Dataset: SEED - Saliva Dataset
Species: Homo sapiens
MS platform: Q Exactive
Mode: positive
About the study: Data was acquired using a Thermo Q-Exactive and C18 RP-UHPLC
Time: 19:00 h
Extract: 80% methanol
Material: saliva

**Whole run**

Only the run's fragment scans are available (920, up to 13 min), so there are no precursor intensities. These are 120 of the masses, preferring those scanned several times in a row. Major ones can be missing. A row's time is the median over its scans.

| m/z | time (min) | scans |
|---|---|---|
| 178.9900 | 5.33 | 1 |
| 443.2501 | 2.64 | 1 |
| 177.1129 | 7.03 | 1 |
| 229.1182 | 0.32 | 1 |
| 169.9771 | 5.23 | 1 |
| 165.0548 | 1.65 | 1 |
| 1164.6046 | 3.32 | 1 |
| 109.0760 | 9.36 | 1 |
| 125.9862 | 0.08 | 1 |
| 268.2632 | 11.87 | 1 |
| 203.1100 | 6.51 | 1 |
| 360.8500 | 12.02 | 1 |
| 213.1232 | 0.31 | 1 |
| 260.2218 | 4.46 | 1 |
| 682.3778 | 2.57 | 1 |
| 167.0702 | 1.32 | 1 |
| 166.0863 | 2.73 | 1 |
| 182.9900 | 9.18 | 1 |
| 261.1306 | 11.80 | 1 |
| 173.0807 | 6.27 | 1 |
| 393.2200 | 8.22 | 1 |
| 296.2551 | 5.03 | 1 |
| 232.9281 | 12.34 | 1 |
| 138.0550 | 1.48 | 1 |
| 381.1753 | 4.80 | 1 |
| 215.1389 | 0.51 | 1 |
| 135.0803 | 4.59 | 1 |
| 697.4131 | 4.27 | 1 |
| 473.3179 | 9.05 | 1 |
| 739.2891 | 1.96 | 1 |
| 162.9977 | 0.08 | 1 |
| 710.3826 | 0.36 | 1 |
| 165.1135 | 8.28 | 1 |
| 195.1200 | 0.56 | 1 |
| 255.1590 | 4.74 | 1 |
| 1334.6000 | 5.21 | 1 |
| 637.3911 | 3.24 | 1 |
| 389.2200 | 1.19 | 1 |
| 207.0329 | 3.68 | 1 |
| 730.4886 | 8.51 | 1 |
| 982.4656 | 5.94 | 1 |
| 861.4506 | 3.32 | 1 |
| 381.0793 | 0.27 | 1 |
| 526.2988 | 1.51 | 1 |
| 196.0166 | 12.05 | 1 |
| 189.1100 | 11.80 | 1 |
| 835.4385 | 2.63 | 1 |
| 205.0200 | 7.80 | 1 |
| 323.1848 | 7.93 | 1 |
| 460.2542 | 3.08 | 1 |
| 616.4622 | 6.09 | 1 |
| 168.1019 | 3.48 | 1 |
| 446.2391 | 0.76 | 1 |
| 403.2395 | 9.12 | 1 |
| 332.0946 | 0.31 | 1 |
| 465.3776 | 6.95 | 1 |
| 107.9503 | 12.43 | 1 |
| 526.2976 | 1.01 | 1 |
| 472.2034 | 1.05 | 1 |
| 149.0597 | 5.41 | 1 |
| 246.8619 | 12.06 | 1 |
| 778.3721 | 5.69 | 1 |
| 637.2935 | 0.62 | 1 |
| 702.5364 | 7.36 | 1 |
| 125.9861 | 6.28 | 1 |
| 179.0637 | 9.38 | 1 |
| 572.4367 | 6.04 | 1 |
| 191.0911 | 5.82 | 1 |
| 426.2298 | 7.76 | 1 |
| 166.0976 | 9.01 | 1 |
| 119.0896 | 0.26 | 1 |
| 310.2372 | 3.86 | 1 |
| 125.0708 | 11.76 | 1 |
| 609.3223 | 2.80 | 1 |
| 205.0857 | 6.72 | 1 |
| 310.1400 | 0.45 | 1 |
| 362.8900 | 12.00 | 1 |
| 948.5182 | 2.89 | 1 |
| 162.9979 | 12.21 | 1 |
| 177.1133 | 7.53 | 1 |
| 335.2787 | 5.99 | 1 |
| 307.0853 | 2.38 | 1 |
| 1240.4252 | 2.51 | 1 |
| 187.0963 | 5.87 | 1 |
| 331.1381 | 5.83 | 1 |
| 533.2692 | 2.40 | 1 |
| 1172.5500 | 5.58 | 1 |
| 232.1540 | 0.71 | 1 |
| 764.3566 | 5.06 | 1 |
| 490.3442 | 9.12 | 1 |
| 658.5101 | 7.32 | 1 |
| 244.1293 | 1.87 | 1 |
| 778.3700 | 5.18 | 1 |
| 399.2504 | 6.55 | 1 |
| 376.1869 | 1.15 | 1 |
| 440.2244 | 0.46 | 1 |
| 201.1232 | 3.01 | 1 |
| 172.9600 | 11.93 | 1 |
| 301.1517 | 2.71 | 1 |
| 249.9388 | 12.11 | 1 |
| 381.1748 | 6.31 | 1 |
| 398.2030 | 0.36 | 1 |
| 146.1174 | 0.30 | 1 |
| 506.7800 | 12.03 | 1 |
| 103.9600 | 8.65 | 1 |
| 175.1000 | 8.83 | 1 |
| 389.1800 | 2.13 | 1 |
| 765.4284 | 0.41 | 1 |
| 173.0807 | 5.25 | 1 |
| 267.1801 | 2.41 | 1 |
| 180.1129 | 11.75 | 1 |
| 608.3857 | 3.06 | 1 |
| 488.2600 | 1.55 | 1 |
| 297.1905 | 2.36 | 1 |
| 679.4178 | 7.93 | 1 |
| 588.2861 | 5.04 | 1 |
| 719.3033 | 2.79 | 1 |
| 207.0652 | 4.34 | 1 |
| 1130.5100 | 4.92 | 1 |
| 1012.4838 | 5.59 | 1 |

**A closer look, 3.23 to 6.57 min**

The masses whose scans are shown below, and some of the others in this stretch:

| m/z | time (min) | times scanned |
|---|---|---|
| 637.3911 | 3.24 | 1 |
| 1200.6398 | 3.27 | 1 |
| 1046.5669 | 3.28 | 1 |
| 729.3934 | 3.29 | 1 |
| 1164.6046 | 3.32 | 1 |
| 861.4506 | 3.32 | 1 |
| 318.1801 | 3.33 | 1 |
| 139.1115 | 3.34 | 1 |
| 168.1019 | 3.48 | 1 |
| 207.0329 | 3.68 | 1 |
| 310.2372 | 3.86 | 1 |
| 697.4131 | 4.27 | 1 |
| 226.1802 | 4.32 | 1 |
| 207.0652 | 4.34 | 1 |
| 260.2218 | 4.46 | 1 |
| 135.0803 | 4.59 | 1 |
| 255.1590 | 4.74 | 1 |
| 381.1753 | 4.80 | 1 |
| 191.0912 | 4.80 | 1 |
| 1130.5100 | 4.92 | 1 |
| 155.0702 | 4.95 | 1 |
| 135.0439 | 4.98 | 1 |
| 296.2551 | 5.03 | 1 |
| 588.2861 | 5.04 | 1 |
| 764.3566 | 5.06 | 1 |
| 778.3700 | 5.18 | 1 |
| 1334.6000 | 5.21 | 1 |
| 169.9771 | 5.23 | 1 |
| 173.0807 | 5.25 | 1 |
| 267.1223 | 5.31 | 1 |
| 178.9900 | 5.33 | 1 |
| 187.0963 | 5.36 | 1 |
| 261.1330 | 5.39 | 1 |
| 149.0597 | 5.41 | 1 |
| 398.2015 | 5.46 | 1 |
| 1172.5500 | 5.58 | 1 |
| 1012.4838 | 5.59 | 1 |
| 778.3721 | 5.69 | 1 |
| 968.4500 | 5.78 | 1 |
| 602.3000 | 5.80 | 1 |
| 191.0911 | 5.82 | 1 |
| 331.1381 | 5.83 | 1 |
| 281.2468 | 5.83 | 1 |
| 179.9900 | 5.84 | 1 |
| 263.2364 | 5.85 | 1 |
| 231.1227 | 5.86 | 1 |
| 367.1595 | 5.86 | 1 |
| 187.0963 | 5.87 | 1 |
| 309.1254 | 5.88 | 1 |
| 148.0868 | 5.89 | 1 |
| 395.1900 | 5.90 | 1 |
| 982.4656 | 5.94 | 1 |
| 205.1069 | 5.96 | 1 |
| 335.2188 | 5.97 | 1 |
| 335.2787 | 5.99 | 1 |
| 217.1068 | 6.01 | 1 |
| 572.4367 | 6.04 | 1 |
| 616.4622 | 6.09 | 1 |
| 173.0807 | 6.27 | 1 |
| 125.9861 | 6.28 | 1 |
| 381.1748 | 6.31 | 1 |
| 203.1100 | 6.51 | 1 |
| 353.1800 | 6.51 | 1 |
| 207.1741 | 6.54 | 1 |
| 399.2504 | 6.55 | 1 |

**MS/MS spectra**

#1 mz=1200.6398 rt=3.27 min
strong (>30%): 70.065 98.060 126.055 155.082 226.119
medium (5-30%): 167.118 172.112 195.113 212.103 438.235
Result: Ion formula probably C59H86N13O14+.
Fragment ions: 226.119 C10H16N3O3+; 212.103 C9H14N3O3+; 195.113 C10H15N2O2+; 172.112 C12H14N+; 167.118 C9H15N2O+; 155.082 C7H11N2O2+; 126.055 C6H8NO2+; 98.060 C5H8NO+; 70.065 C4H8N+

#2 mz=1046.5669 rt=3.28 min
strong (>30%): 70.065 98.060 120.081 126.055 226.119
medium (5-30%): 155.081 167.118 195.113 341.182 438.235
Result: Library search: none. No confident formula. Fragments with one fitting formula: 126.055 C6H8NO2+, 120.081 C8H10N+, 98.060 C5H8NO+, 70.065 C4H8N+.

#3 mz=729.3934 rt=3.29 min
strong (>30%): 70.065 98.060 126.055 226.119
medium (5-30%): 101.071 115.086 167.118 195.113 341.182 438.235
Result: Likely formula C35H52N8O9 ([M+H]+, ion C35H53N8O9+). Class: Polypeptides.
Structure candidates for C35H52N8O9 [M+H]+, most likely first: NC(=O)CCC(NC(=O)C1CCCN1C(=O)C1CCCN1C(=O)C1CCCN1C(=O)C1CCCN1C(=O)C1CCCN1)C(=O)N1CCCC1C(=O)O (in silico) (0.15); something else (0.85)
Fragment ions: 438.235 C20H32N5O6+; 226.119 C10H16N3O3+; 195.113 C10H15N2O2+; 167.118 C9H15N2O+; 126.055 C6H8NO2+; 115.086 C5H11N2O+; 101.071 C4H9N2O+; 98.060 C5H8NO+; 70.065 C4H8N+

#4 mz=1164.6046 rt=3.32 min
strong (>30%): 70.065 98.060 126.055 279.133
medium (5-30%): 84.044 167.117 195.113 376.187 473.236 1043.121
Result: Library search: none. No confident formula. Fragments with one fitting formula: 126.055 C6H8NO2+, 98.060 C5H8NO+, 84.044 C4H6NO+, 70.065 C4H8N+.

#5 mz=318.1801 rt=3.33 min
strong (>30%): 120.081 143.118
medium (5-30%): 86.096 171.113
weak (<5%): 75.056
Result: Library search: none. Ranked ion formulas (unconfirmed): C17H24N3O3+, score 0.49. Fragments with one fitting formula: 171.113 C8H15N2O2+, 143.118 C7H15N2O+, 120.081 C8H10N+, 86.096 C5H12N+.

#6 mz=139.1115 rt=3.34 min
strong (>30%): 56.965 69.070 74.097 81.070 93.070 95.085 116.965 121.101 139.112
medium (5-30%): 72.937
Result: Composition C9H15O+; not identified further.

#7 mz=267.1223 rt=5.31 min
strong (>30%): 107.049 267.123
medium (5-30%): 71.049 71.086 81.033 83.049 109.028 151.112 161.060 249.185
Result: Composition C14H19O5+; not identified further.
Fragment ions: 267.123 C14H19O5+ (precursor); 161.060 C10H9O2+; 151.112 C10H15O+; 109.028 C6H5O2+; 107.049 C7H7O+; 83.049 C5H7O+; 81.033 C5H5O+; 71.086 C5H11+; 71.049 C4H7O+

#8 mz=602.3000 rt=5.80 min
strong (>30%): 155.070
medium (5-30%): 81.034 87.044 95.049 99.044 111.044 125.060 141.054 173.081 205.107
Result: Likely formula C25H44O15 ([M+NH4]+, ion C25H48NO15+).
Fragment ions: 205.107 C9H17O5+; 173.081 C8H13O4+; 155.070 C8H11O3+; 141.054 C7H9O3+; 125.060 C7H9O2+; 111.044 C6H7O2+; 99.044 C5H7O2+; 95.049 C6H7O+; 87.044 C4H7O2+; 81.034 C5H5O+

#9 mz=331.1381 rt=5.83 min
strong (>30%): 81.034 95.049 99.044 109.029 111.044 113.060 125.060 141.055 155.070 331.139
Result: Ion formula probably C15H23O8+.
Fragment ions: 331.139 C15H23O8+ (precursor); 155.070 C8H11O3+; 141.055 C7H9O3+; 125.060 C7H9O2+; 113.060 C6H9O2+; 111.044 C6H7O2+; 109.029 C6H5O2+; 99.044 C5H7O2+; 95.049 C6H7O+; 81.034 C5H5O+

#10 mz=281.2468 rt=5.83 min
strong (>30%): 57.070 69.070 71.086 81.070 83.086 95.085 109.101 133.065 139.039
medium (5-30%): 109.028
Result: Composition C18H33O2+; not identified further.
Fragment ions: 109.101 C8H13+; 95.085 C7H11+; 83.086 C6H11+; 81.070 C6H9+; 71.086 C5H11+; 69.070 C5H9+; 57.070 C4H9+

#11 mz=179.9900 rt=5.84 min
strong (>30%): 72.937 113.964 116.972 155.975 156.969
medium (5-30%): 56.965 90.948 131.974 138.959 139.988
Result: Reads as inorganic or metal-containing ion.

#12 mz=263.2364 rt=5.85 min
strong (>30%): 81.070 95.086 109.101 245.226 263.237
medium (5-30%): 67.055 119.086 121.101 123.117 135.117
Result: Composition C18H31O+; not identified further.
Fragment ions: 263.237 C18H31O+ (precursor); 245.226 C18H29+ (loss of H2O); 135.117 C10H15+; 123.117 C9H15+; 121.101 C9H13+; 119.086 C9H11+; 109.101 C8H13+; 95.086 C7H11+; 81.070 C6H9+; 67.055 C5H7+

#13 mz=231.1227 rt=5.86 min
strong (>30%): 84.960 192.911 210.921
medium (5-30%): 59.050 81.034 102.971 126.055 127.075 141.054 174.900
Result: Ion formula probably C11H19O5+. This ion alone may not settle the call. Some main peaks are unassigned, so the spectrum may be mixed.

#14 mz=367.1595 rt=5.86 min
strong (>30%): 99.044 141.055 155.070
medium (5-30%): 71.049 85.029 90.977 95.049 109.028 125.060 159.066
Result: Ion formula probably C15H27O10+.
Fragment ions: 159.066 C7H11O4+; 155.070 C8H11O3+; 141.055 C7H9O3+; 125.060 C7H9O2+; 109.028 C6H5O2+; 99.044 C5H7O2+; 95.049 C6H7O+; 85.029 C4H5O2+; 71.049 C4H7O+

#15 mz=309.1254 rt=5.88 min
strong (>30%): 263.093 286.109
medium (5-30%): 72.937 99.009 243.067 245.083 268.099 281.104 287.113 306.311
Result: Reads as iron adduct ion (FeC14H25N2O2+).

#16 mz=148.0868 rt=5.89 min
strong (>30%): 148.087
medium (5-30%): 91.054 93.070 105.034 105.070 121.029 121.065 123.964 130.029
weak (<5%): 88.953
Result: Ion formula probably C8H10N3+. This spectrum alone may not be enough to confirm it.

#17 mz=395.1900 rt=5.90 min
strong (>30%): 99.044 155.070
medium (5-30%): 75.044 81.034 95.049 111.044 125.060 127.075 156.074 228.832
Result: Likely formula C17H30O10 ([M+H]+, ion C17H31O10+).
Structure candidates for C17H30O10 [M+H]+, most likely first: COCC1OC(OC2C3COC(O3)C(OC)C2OC)C(OC)C(OC)C1O (in silico) (0.10); COCC1OC(OC2C3COC(O3)C(O)C2OC)C(OC)C(OC)C1OC (in silico) (0.03); COCC1OC(OC2C=C(OC)C(O)OC2CO)C(OC)C(OC)C1OC (0.03); COCC1OC(OC2C3COC(O3)C(OC)C2OC)C(O)C(OC)C1OC (in silico) (0.03); something else (0.81)
Fragment ions: 155.070 C8H11O3+; 127.075 C7H11O2+; 125.060 C7H9O2+; 111.044 C6H7O2+; 99.044 C5H7O2+; 95.049 C6H7O+; 81.034 C5H5O+; 75.044 C3H7O2+

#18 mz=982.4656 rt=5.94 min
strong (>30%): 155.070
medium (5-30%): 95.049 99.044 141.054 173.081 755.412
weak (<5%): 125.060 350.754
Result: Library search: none. No confident formula. Fragments with one fitting formula: 155.070 C8H11O3+, 99.044 C5H7O2+, 95.049 C6H7O+.

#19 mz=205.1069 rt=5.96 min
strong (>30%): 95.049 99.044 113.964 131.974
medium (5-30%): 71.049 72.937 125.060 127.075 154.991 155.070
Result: Composition C9H17O5+; not identified further. A better scan would help confirm this. Some main peaks are unassigned, so the spectrum may be mixed.

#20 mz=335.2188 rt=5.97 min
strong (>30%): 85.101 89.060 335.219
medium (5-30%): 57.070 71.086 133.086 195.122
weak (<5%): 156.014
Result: Ion formula probably C18H32NaO4+.
Fragment ions: 335.219 C18H32NaO4+ (precursor); 85.101 C6H13+; 71.086 C5H11+; 57.070 C4H9+

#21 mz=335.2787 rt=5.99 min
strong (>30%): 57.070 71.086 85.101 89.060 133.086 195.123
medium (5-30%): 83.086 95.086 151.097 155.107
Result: [M+H]+ of C18H38O5; a weak lead is 2-[2-[2-(2-decoxyethoxy)ethoxy]ethoxy]ethanol, CCCCCCCCCCOCCOCCOCCOCCO or something close to it.
Fragment ions: 195.123 C8H19O5+; 155.107 C9H15O2+; 151.097 C6H15O4+; 95.086 C7H11+; 85.101 C6H13+; 83.086 C6H11+; 71.086 C5H11+; 57.070 C4H9+

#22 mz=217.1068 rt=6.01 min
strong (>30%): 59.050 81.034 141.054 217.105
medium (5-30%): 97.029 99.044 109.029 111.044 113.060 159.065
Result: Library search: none. No confident formula. Fragments with one fitting formula: 141.054 C7H9O3+, 113.060 C6H9O2+, 111.044 C6H7O2+, 99.044 C5H7O2+, 97.029 C5H5O2+, 81.034 C5H5O+, 59.050 C3H7O+.

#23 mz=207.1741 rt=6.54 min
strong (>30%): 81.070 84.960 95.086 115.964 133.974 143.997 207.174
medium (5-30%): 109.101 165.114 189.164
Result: Ion formula probably C14H23O+. May be an in-source fragment. Some main peaks are unassigned, so the spectrum may be mixed.

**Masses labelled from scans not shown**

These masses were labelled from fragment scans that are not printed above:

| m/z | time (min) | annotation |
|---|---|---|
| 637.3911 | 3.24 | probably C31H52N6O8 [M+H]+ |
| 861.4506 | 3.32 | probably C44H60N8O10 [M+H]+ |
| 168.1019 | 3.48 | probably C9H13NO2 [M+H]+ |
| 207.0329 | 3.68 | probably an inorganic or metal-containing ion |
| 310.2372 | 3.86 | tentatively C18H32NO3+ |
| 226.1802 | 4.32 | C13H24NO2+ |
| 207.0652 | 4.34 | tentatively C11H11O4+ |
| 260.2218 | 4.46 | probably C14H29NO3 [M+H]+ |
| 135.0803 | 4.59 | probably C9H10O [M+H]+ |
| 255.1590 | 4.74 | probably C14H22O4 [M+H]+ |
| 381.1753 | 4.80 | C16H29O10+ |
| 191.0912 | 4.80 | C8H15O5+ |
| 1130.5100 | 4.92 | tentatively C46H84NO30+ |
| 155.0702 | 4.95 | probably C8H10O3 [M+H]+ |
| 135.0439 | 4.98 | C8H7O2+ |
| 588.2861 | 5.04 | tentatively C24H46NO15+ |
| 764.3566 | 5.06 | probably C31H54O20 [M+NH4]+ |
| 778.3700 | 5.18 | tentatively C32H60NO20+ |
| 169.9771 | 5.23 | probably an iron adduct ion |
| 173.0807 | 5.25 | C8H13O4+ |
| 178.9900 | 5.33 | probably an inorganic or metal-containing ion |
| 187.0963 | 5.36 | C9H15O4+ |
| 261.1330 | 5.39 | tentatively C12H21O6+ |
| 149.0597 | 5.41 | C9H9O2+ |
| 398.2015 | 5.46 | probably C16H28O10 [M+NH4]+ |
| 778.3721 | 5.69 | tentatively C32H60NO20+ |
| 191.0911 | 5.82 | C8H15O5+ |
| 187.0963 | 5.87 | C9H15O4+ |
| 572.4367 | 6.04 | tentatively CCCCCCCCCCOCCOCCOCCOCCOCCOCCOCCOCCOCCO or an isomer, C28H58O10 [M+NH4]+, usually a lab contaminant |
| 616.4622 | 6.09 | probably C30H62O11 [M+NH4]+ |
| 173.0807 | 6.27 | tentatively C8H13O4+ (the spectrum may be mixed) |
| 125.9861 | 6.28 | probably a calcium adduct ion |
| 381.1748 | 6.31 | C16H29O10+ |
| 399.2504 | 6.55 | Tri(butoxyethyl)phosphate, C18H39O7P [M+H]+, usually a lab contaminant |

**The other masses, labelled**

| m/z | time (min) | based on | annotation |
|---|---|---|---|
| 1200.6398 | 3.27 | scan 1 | tentatively C59H86N13O14+ |
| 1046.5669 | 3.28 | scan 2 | not assigned |
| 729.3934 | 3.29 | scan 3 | probably C35H52N8O9 [M+H]+ |
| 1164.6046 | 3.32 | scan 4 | not assigned |
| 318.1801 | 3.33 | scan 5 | not assigned |
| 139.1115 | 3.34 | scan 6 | probably C9H15O+ |
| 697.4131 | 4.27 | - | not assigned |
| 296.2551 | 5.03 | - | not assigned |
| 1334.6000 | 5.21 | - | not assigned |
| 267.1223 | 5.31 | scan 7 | C14H19O5+ |
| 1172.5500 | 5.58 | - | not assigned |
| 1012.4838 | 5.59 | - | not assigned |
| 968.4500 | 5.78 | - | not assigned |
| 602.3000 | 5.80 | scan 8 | probably C25H44O15 [M+NH4]+ |
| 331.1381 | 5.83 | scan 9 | tentatively C15H23O8+ |
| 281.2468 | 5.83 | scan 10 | C18H33O2+ |
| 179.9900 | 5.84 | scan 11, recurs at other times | probably an inorganic or metal-containing ion (perhaps background, or a peak's tail) |
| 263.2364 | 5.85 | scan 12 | C18H31O+ |
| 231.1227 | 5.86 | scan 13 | tentatively C11H19O5+ (the spectrum may be mixed) |
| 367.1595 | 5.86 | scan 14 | tentatively C15H27O10+ |
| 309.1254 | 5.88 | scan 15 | probably an iron adduct ion |
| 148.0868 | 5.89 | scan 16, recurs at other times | tentatively C8H10N3+ (perhaps background, or a peak's tail) |
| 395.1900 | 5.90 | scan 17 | probably C17H30O10 [M+H]+ |
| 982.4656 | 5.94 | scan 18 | not assigned |
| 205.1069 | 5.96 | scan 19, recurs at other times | probably C9H17O5+ (the spectrum may be mixed) (perhaps background, or a peak's tail) |
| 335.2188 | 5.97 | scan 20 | tentatively C18H32NaO4+ |
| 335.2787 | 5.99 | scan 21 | tentatively 2-[2-[2-(2-decoxyethoxy)ethoxy]ethoxy]ethanol or an isomer, C18H38O5 [M+H]+, usually a lab contaminant |
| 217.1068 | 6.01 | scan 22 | not assigned |
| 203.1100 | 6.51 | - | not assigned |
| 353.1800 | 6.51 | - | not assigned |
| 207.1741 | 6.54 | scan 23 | tentatively C14H23O+ (the spectrum may be mixed) |